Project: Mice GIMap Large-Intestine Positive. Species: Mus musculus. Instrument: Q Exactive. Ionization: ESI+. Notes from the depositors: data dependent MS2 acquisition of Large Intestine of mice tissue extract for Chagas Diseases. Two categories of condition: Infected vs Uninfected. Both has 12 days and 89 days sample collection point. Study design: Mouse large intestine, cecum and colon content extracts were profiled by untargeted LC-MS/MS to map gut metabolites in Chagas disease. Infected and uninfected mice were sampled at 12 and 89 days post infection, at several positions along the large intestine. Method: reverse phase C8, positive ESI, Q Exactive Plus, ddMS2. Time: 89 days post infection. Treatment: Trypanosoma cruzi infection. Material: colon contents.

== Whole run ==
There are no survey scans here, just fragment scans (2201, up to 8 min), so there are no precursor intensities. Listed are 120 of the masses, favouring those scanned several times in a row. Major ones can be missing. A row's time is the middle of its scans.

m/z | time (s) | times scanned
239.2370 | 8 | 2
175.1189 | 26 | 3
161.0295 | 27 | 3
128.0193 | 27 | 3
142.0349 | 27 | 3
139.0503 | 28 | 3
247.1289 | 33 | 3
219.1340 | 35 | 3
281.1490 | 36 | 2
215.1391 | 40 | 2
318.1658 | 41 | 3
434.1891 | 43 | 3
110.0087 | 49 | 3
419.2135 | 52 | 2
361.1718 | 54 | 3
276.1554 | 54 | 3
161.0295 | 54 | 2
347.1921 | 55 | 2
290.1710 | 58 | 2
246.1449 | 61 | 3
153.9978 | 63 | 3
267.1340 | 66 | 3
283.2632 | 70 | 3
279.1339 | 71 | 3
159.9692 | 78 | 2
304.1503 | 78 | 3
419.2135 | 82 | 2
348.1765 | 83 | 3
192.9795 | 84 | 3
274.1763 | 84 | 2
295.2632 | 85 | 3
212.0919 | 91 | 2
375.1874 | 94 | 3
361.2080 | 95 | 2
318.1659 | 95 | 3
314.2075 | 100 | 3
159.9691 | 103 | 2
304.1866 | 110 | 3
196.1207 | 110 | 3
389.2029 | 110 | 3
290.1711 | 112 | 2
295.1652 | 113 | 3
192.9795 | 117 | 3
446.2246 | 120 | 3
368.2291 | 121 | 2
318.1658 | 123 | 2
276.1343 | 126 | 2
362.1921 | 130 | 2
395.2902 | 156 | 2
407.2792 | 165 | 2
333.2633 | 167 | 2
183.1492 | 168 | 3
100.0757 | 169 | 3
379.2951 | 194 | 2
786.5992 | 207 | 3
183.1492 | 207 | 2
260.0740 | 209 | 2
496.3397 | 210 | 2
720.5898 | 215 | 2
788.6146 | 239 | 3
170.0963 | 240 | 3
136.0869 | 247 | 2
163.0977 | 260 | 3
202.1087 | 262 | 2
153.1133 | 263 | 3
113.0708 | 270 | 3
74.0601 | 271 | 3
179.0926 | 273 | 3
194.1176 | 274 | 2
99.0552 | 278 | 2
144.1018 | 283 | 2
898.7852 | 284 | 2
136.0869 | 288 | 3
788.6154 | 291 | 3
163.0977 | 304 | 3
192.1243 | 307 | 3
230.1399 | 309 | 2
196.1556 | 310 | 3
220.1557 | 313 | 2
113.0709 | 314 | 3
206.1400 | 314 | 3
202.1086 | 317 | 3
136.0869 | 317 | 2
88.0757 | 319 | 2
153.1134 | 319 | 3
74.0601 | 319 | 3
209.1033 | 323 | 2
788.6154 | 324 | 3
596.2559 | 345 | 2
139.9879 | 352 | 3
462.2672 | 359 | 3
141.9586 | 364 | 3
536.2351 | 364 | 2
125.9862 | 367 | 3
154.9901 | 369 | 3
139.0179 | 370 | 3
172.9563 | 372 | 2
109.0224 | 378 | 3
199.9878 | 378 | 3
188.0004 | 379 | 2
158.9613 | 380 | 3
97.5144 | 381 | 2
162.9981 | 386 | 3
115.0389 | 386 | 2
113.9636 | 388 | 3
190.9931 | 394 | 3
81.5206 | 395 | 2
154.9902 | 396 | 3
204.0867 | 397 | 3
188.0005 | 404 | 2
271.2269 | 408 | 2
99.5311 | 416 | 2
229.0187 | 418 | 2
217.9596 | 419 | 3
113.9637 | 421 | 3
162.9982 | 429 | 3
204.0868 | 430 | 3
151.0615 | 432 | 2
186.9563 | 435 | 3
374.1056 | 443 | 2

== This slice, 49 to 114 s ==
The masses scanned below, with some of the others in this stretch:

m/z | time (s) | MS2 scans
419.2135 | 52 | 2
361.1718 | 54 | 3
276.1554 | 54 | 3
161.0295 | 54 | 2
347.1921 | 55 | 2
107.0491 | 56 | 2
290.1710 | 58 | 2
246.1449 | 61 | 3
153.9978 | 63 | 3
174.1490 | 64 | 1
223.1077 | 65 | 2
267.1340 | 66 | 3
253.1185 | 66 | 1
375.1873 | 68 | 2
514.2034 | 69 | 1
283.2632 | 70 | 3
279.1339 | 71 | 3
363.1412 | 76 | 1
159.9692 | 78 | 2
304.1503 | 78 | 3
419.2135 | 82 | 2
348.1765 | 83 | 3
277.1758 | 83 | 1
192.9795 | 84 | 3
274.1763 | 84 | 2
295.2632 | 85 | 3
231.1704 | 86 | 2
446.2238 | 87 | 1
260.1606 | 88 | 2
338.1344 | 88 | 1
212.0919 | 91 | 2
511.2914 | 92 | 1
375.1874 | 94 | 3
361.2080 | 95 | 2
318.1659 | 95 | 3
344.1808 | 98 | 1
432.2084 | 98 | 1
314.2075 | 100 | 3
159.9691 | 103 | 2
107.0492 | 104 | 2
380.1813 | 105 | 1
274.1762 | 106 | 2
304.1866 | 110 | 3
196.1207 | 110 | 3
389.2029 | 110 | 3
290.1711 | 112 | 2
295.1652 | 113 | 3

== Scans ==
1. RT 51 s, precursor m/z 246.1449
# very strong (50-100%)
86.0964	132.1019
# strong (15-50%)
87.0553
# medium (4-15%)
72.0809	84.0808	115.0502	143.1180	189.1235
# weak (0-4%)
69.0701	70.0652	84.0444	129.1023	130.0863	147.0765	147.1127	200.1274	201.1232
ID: [M+H]+ of C10H19N3O4; a weak lead is Gly-Gly-Leu, CC(C)CC(NC(=O)CNC(=O)CN)C(=O)O or something close to it.
Peak formulas, by exact mass: 72.0809 C4H10N+ | 84.0808 C5H10N+ | 86.0964 C5H12N+ | 87.0553 C3H7N2O+ | 115.0502 C4H7N2O2+ | 132.1019 C6H14NO2+ | 143.1180 C7H15N2O+ | 189.1235 C8H17N2O3+ loss of C2H3NO

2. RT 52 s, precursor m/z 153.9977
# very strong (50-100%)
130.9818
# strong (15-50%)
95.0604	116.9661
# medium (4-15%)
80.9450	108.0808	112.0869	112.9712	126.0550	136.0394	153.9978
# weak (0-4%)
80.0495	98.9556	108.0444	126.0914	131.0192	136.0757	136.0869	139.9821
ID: Likely inorganic or metal-containing ion. A better scan would help confirm this.

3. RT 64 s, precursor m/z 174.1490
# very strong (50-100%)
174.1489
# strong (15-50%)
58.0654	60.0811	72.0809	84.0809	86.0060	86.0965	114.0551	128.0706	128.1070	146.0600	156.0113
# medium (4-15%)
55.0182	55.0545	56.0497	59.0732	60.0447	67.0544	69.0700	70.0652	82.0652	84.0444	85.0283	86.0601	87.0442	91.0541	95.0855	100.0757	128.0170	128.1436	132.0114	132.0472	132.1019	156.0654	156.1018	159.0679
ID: Ion formula probably C9H20NO2+. Another ion of the same compound would help confirm this.
Peak formulas, by exact mass: 55.0182 C3H3O+ | 55.0545 C4H7+ | 67.0544 C5H7+ | 69.0700 C5H9+ | 85.0283 C4H5O2+ | 87.0442 C4H7O2+ loss of C5H13N | 91.0541 C7H7+ | 95.0855 C7H11+ | 174.1489 C9H20NO2+ precursor

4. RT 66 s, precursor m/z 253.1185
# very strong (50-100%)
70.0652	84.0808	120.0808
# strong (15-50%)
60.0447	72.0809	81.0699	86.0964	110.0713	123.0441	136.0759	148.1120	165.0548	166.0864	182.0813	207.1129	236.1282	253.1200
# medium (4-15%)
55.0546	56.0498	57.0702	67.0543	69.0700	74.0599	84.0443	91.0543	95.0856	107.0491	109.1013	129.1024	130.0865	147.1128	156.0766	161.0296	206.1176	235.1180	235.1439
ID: [M+H]+ of C12H16N2O4; a weak lead is Ser-phe, NC(CO)C(=O)NC(Cc1ccccc1)C(=O)O or something close to it. Class: Carboxylic acids and derivatives.
Peak formulas, by exact mass: 55.0546 C4H7+ | 56.0498 C3H6N+ | 57.0702 C4H9+ | 60.0447 C2H6NO+ | 67.0543 C5H7+ | 69.0700 C5H9+ | 70.0652 C4H8N+ | 72.0809 C4H10N+ | 74.0599 C3H8NO+ | 81.0699 C6H9+ | 84.0443 C4H6NO+ | 84.0808 C5H10N+ | 86.0964 C5H12N+ | 91.0543 C7H7+ | 95.0856 C7H11+ | 107.0491 C7H7O+ | 109.1013 C8H13+ | 120.0808 C8H10N+ | 123.0441 C7H7O2+ | 129.1024 C6H13N2O+ | 130.0865 C6H12NO2+ | 136.0759 C8H10NO+ | 148.1120 C10H14N+ | 165.0548 C9H9O3+ loss of C3H8N2O | 166.0864 C9H12NO2+ loss of C3H5NO2 | 182.0813 C9H12NO3+ loss of C3H5NO | 207.1129 C11H15N2O2+ loss of CH2O2 | 253.1200 C12H17N2O4+ precursor

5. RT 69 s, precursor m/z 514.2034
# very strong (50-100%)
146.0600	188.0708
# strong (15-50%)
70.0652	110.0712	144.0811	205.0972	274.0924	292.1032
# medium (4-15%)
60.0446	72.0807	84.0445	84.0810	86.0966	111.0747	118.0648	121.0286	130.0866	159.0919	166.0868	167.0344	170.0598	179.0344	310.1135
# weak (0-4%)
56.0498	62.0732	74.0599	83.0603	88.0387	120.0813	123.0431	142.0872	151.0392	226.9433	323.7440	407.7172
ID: Ion formula probably C22H32N3O11+. Class: Carboxylic acids and derivatives.
Peak formulas, by exact mass: 60.0446 C2H6NO+ | 70.0652 C4H8N+ | 72.0807 C4H10N+ | 84.0445 C4H6NO+ | 84.0810 C5H10N+ | 86.0966 C5H12N+ | 110.0712 C5H8N3+ | 118.0648 C8H8N+ | 121.0286 C7H5O2+ | 130.0866 C6H12NO2+ | 144.0811 C10H10N+ | 146.0600 C9H8NO+ | 159.0919 C10H11N2+ | 166.0868 C9H12NO2+ | 167.0344 C8H7O4+ | 170.0598 C11H8NO+ | 179.0344 C9H7O4+ | 188.0708 C11H10NO2+ | 205.0972 C11H13N2O2+ | 274.0924 C11H16NO7+ | 292.1032 C11H18NO8+ | 310.1135 C11H20NO9+

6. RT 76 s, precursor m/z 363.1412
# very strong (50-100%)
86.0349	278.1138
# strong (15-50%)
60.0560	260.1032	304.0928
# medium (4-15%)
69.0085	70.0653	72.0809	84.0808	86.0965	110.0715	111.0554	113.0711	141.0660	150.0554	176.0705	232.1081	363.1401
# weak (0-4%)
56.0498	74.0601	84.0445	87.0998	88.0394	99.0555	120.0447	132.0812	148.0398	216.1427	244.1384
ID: Low-mass fragments fit 111.0554 C5H7N2O+, 86.0965 C5H12N+, 84.0808 C5H10N+, 72.0809 C4H10N+, 70.0653 C4H8N+, 69.0085 C2HN2O+. Candidate ion formulas, none certain: C15H19N6O5+, score 0.44.

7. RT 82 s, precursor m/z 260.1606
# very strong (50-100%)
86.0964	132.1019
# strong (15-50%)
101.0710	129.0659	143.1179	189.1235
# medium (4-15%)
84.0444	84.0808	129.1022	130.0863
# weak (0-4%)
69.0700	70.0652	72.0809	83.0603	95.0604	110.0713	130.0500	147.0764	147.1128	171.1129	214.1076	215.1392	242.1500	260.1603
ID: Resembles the [M+H]+ spectrum of Gly-Ile (CCC(C)C(NC(=O)CN)C(=O)O, m/z 189.1234); the precursor differs by +C3H5NO. That gives C11H21N3O4 ([M+H]+). Probably an alanine-size residue added; the site is not known. The formula is firmer than the structure.
Peak formulas, by exact mass: 69.0700 C5H9+ | 70.0652 C4H8N+ | 72.0809 C4H10N+ | 84.0444 C4H6NO+ | 84.0808 C5H10N+ | 86.0964 C5H12N+ | 110.0713 C5H8N3+ | 129.1022 C6H13N2O+ | 130.0500 C5H8NO3+ | 130.0863 C6H12NO2+ | 132.1019 C6H14NO2+ | 143.1179 C7H15N2O+ | 147.1128 C6H15N2O2+ | 171.1129 C8H15N2O2+ loss of C3H7NO2 | 189.1235 C8H17N2O3+ loss of C3H5NO | 215.1392 C10H19N2O3+ loss of CH3NO | 242.1500 C11H20N3O3+ loss of H2O | 260.1603 C11H22N3O4+ precursor

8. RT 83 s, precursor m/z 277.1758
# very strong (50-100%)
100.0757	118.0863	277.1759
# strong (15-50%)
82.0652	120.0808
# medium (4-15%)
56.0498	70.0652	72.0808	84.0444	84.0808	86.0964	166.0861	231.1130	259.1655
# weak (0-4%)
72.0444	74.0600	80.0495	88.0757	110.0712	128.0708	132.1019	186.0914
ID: Likely formula C12H24N2O5 ([M+H]+, ion C12H25N2O5+). Class: Carboxylic acids and derivatives.
Peak formulas, by exact mass: 56.0498 C3H6N+ | 70.0652 C4H8N+ | 72.0808 C4H10N+ | 82.0652 C5H8N+ | 84.0444 C4H6NO+ | 84.0808 C5H10N+ | 86.0964 C5H12N+ | 100.0757 C5H10NO+ | 118.0863 C5H12NO2+ | 120.0808 C8H10N+ | 166.0861 C9H12NO2+ | 259.1655 C12H23N2O4+ loss of H2O | 277.1759 C12H25N2O5+ precursor

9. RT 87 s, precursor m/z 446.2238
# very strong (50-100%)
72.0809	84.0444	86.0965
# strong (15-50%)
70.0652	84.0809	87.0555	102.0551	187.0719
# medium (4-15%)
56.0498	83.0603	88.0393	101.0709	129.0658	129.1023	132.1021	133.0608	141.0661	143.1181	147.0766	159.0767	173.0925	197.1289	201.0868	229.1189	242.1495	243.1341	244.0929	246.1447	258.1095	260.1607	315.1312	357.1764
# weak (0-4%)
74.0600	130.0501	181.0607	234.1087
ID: Likely formula C18H31N5O8 ([M+H]+, ion C18H32N5O8+).
Peak formulas, by exact mass: 56.0498 C3H6N+ | 70.0652 C4H8N+ | 72.0809 C4H10N+ | 83.0603 C4H7N2+ | 84.0444 C4H6NO+ | 84.0809 C5H10N+ | 86.0965 C5H12N+ | 87.0555 C3H7N2O+ | 88.0393 C3H6NO2+ | 101.0709 C4H9N2O+ | 102.0551 C4H8NO2+ | 129.0658 C5H9N2O2+ | 129.1023 C6H13N2O+ | 132.1021 C6H14NO2+ | 133.0608 C4H9N2O3+ | 141.0661 C6H9N2O2+ | 143.1181 C7H15N2O+ | 147.0766 C5H11N2O3+ | 159.0767 C6H11N2O3+ | 173.0925 C7H13N2O3+ | 187.0719 C7H11N2O4+ | 197.1289 C10H17N2O2+ | 201.0868 C8H13N2O4+ | 229.1189 C10H17N2O4+ | 242.1495 C11H20N3O3+ | 243.1341 C11H19N2O4+ | 244.0929 C9H14N3O5+ | 246.1447 C10H20N3O4+ | 260.1607 C11H22N3O4+ | 357.1764 C15H25N4O6+ loss of C3H7NO2

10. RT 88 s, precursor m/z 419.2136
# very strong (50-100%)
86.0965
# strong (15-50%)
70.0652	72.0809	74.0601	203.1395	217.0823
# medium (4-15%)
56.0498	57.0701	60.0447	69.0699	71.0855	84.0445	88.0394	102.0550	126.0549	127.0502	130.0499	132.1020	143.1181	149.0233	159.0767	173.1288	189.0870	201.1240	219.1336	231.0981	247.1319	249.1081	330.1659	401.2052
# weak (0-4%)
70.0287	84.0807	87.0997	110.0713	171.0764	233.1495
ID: Likely formula C17H30N4O8 ([M+H]+, ion C17H31N4O8+).
Peak formulas, by exact mass: 56.0498 C3H6N+ | 57.0701 C4H9+ | 60.0447 C2H6NO+ | 69.0699 C5H9+ | 70.0652 C4H8N+ | 71.0855 C5H11+ | 72.0809 C4H10N+ | 74.0601 C3H8NO+ | 84.0445 C4H6NO+ | 86.0965 C5H12N+ | 88.0394 C3H6NO2+ | 102.0550 C4H8NO2+ | 126.0549 C6H8NO2+ | 127.0502 C5H7N2O2+ | 130.0499 C5H8NO3+ | 132.1020 C6H14NO2+ | 143.1181 C7H15N2O+ | 149.0233 C8H5O3+ | 159.0767 C6H11N2O3+ | 173.1288 C8H17N2O2+ | 189.0870 C7H13N2O4+ | 201.1240 C9H17N2O3+ | 203.1395 C9H19N2O3+ | 217.0823 C8H13N2O5+ | 219.1336 C9H19N2O4+ | 231.0981 C9H15N2O5+ | 249.1081 C9H17N2O6+ | 330.1659 C14H24N3O6+ loss of C3H7NO2

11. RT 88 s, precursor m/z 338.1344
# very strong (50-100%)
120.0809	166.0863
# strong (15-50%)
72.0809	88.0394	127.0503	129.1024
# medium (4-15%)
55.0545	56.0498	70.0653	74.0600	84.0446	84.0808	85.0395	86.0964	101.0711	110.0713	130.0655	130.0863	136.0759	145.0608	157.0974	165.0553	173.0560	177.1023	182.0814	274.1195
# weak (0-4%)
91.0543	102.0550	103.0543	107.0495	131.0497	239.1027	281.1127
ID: Likely Gly-Asp-Phe, NCC(=O)NC(CC(=O)O)C(=O)NC(Cc1ccccc1)C(=O)O or a close isomer (C15H19N3O6, [M+H]+). Class: Carboxylic acids and derivatives.
Peak formulas, by exact mass: 55.0545 C4H7+ | 56.0498 C3H6N+ | 70.0653 C4H8N+ | 72.0809 C4H10N+ | 74.0600 C3H8NO+ | 84.0446 C4H6NO+ | 84.0808 C5H10N+ | 85.0395 C3H5N2O+ | 86.0964 C5H12N+ | 88.0394 C3H6NO2+ | 101.0711 C4H9N2O+ | 110.0713 C5H8N3+ | 120.0809 C8H10N+ | 127.0503 C5H7N2O2+ | 129.1024 C6H13N2O+ | 130.0655 C9H8N+ | 130.0863 C6H12NO2+ | 136.0759 C8H10NO+ | 145.0608 C5H9N2O3+ | 157.0974 C7H13N2O2+ | 165.0553 C9H9O3+ | 166.0863 C9H12NO2+ | 173.0560 C6H9N2O4+ | 177.1023 C10H13N2O+ | 182.0814 C9H12NO3+ | 274.1195 C14H16N3O3+ loss of CH2O2 + H2O

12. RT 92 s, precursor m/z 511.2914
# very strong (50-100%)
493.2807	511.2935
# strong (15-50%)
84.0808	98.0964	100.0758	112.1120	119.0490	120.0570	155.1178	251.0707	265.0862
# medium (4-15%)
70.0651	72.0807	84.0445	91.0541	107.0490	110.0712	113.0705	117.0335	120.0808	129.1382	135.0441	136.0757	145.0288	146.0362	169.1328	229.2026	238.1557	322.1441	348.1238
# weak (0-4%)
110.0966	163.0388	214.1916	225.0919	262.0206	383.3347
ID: Likely formula C28H38N4O5 ([M+H]+, ion C28H39N4O5+).
Peak formulas, by exact mass: 70.0651 C4H8N+ | 72.0807 C4H10N+ | 84.0445 C4H6NO+ | 84.0808 C5H10N+ | 91.0541 C7H7+ | 98.0964 C6H12N+ | 100.0758 C5H10NO+ | 107.0490 C7H7O+ | 110.0712 C5H8N3+ | 112.1120 C7H14N+ | 113.0705 C5H9N2O+ | 117.0335 C8H5O+ | 119.0490 C8H7O+ | 120.0570 C8H8O+• | 120.0808 C8H10N+ | 129.1382 C7H17N2+ | 135.0441 C8H7O2+ | 136.0757 C8H10NO+ | 145.0288 C9H5O2+ | 146.0362 C9H6O2+• | 155.1178 C8H15N2O+ | 169.1328 C9H17N2O+ | 229.2026 C11H25N4O+ | 238.1557 C12H20N3O2+ | 251.0707 C16H11O3+ | 265.0862 C17H13O3+ | 322.1441 C20H20NO3+ | 493.2807 C28H37N4O4+ loss of H2O | 511.2935 C28H39N4O5+ precursor

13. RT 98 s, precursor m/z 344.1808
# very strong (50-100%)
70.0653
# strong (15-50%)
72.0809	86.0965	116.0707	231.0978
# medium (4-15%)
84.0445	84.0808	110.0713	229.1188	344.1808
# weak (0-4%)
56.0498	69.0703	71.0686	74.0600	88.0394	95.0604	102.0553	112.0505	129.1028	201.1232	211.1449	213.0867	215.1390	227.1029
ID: Likely formula C15H25N3O6 ([M+H]+, ion C15H26N3O6+). Class: Polypeptides.
Structure candidates for C15H25N3O6 [M+H]+, most likely first: Ile-Asp-Pro, CCC(C)C(N)C(=O)NC(CC(=O)O)C(=O)N1CCCC1C(=O)O (0.49) | Leu-Asp-Pro, CC(C)CC(N)C(=O)NC(CC(=O)O)C(=O)N1CCCC1C(=O)O (0.11) | not listed (0.40)
Peak formulas, by exact mass: 70.0653 C4H8N+ | 72.0809 C4H10N+ | 84.0445 C4H6NO+ | 84.0808 C5H10N+ | 86.0965 C5H12N+ | 110.0713 C5H8N3+ | 116.0707 C5H10NO2+ | 229.1188 C10H17N2O4+ | 231.0978 C9H15N2O5+ | 344.1808 C15H26N3O6+ precursor

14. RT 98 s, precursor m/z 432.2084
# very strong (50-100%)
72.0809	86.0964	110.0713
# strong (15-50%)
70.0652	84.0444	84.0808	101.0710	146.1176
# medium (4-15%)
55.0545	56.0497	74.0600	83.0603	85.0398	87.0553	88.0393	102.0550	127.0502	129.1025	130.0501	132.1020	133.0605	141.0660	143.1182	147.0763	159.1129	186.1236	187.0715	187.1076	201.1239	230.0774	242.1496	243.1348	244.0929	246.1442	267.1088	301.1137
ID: Likely formula C17H29N5O8 ([M+H]+, ion C17H30N5O8+).
Peak formulas, by exact mass: 55.0545 C4H7+ | 56.0497 C3H6N+ | 70.0652 C4H8N+ | 72.0809 C4H10N+ | 74.0600 C3H8NO+ | 83.0603 C4H7N2+ | 84.0444 C4H6NO+ | 84.0808 C5H10N+ | 85.0398 C3H5N2O+ | 86.0964 C5H12N+ | 87.0553 C3H7N2O+ | 88.0393 C3H6NO2+ | 101.0710 C4H9N2O+ | 102.0550 C4H8NO2+ | 110.0713 C5H8N3+ | 127.0502 C5H7N2O2+ | 129.1025 C6H13N2O+ | 130.0501 C5H8NO3+ | 132.1020 C6H14NO2+ | 133.0605 C4H9N2O3+ | 141.0660 C6H9N2O2+ | 143.1182 C7H15N2O+ | 146.1176 C7H16NO2+ | 147.0763 C5H11N2O3+ | 159.1129 C7H15N2O2+ | 186.1236 C8H16N3O2+ | 187.0715 C7H11N2O4+ | 187.1076 C8H15N2O3+ | 201.1239 C9H17N2O3+ | 230.0774 C8H12N3O5+ | 242.1496 C11H20N3O3+ | 243.1348 C11H19N2O4+ | 244.0929 C9H14N3O5+ | 246.1442 C10H20N3O4+ | 267.1088 C11H15N4O4+ | 301.1137 C11H17N4O6+

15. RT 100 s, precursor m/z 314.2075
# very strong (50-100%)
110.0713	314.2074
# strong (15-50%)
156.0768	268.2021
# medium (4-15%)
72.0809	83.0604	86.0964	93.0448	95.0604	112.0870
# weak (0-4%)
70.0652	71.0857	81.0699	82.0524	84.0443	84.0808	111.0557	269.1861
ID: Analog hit: a known compound | CCCCCCCCC(=O)NC(Cc1c[nH]cn1)C(=O)O | [M+H]+ | delta +18.0106 | +H2O. Ion formula C15H28N3O4+. Suggests water added: a hydrated form, or a less dehydrated ion of the same compound. The link is tentative.
Peak formulas, by exact mass: 70.0652 C4H8N+ | 72.0809 C4H10N+ | 81.0699 C6H9+ | 83.0604 C4H7N2+ | 84.0443 C4H6NO+ | 84.0808 C5H10N+ | 86.0964 C5H12N+ | 93.0448 C5H5N2+ | 95.0604 C5H7N2+ | 110.0713 C5H8N3+ | 111.0557 C5H7N2O+ | 112.0870 C5H10N3+ | 156.0768 C6H10N3O2+ | 268.2021 C14H26N3O2+ loss of CH2O2 | 269.1861 C14H25N2O3+ loss of CH3NO | 314.2074 C15H28N3O4+ precursor

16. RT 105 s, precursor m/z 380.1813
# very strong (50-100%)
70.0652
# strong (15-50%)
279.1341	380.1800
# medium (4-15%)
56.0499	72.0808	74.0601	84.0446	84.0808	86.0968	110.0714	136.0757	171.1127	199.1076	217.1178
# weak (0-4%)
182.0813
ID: Likely formula C18H25N3O6 ([M+H]+, ion C18H26N3O6+).
Structure candidates for C18H25N3O6 [M+H]+, most likely first: Tyr-Pro-Thr, CC(O)C(NC(=O)C1CCCN1C(=O)C(N)Cc1ccc(O)cc1)C(=O)O (0.49) | Thr-Pro-Tyr, CC(O)C(N)C(=O)N1CCCC1C(=O)NC(Cc1ccc(O)cc1)C(=O)O (0.04) | not listed (0.47)
Peak formulas, by exact mass: 56.0499 C3H6N+ | 70.0652 C4H8N+ | 72.0808 C4H10N+ | 74.0601 C3H8NO+ | 84.0446 C4H6NO+ | 84.0808 C5H10N+ | 86.0968 C5H12N+ | 110.0714 C5H8N3+ | 136.0757 C8H10NO+ | 171.1127 C8H15N2O2+ | 199.1076 C9H15N2O3+ | 217.1178 C9H17N2O4+ | 279.1341 C14H19N2O4+ | 380.1800 C18H26N3O6+ precursor

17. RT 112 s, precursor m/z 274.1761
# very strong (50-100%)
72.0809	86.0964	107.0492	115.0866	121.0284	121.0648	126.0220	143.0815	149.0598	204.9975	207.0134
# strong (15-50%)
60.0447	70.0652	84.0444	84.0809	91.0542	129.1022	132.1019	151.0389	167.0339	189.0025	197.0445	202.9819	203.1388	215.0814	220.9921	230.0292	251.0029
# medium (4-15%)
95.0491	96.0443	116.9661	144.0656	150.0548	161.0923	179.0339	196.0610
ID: Likely formula C12H23N3O4 ([M+H]+, ion C12H24N3O4+).
Peak formulas, by exact mass: 60.0447 C2H6NO+ | 70.0652 C4H8N+ | 72.0809 C4H10N+ | 84.0444 C4H6NO+ | 84.0809 C5H10N+ | 86.0964 C5H12N+ | 91.0542 C7H7+ | 95.0491 C6H7O+ | 96.0443 C5H6NO+ | 107.0492 C7H7O+ | 115.0866 C5H11N2O+ | 121.0284 C7H5O2+ | 121.0648 C8H9O+ | 129.1022 C6H13N2O+ | 132.1019 C6H14NO2+ | 143.0815 C6H11N2O2+ | 144.0656 C6H10NO3+ | 149.0598 C9H9O2+ | 150.0548 C8H8NO2+ | 161.0923 C6H13N2O3+ | 203.1388 C9H19N2O3+ loss of C3H5NO

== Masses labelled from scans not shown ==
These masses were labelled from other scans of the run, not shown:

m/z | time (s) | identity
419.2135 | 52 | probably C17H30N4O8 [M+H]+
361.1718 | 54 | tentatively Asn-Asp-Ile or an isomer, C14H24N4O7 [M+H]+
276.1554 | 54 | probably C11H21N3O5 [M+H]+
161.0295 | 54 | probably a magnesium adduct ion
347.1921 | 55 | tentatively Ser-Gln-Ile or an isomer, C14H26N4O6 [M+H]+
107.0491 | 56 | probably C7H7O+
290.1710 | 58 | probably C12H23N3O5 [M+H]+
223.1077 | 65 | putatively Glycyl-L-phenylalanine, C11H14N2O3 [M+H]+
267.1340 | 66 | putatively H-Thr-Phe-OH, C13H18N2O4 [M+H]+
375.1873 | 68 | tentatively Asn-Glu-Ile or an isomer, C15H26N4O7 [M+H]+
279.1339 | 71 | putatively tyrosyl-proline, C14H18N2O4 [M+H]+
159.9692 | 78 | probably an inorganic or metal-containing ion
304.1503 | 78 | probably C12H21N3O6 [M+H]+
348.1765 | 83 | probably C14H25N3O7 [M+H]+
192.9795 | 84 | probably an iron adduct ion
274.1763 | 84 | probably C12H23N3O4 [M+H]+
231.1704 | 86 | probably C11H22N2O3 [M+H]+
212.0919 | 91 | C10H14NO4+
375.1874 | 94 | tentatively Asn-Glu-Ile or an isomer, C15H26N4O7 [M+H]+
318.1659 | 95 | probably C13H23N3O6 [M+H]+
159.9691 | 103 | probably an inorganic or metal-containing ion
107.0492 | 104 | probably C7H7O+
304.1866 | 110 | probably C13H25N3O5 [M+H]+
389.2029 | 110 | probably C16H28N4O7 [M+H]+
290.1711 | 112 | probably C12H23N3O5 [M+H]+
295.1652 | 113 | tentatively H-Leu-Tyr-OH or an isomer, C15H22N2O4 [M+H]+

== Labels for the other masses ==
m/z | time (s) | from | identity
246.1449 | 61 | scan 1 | tentatively Gly-Gly-Leu or an isomer, C10H19N3O4 [M+H]+
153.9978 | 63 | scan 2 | probably an inorganic or metal-containing ion
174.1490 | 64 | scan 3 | tentatively C9H20NO2+
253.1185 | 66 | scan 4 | tentatively Ser-phe or an isomer, C12H16N2O4 [M+H]+
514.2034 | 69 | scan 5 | tentatively C22H32N3O11+
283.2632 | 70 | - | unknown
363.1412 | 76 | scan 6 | unknown
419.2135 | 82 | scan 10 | probably C17H30N4O8 [M+H]+
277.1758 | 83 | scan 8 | probably C12H24N2O5 [M+H]+
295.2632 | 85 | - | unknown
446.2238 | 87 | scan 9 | probably C18H31N5O8 [M+H]+
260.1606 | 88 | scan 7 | probably C11H21N3O4 [M+H]+
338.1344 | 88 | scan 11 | likely Gly-Asp-Phe or an isomer, C15H19N3O6 [M+H]+
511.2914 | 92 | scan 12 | probably C28H38N4O5 [M+H]+
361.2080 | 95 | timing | probably [M+NH4]+ of the molecule that gives 344.1808 (C15H25N3O6)
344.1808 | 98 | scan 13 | probably C15H25N3O6 [M+H]+
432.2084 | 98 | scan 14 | probably C17H29N5O8 [M+H]+
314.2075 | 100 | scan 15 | C15H28N3O4+
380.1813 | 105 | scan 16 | probably C18H25N3O6 [M+H]+
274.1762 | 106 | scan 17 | probably C12H23N3O4 [M+H]+
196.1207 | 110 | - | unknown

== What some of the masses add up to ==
- At 98 s, 2 masses probably come from one molecule, C15H25N3O6: 344.1808 [M+H]+ and 361.2080 [M+NH4]+.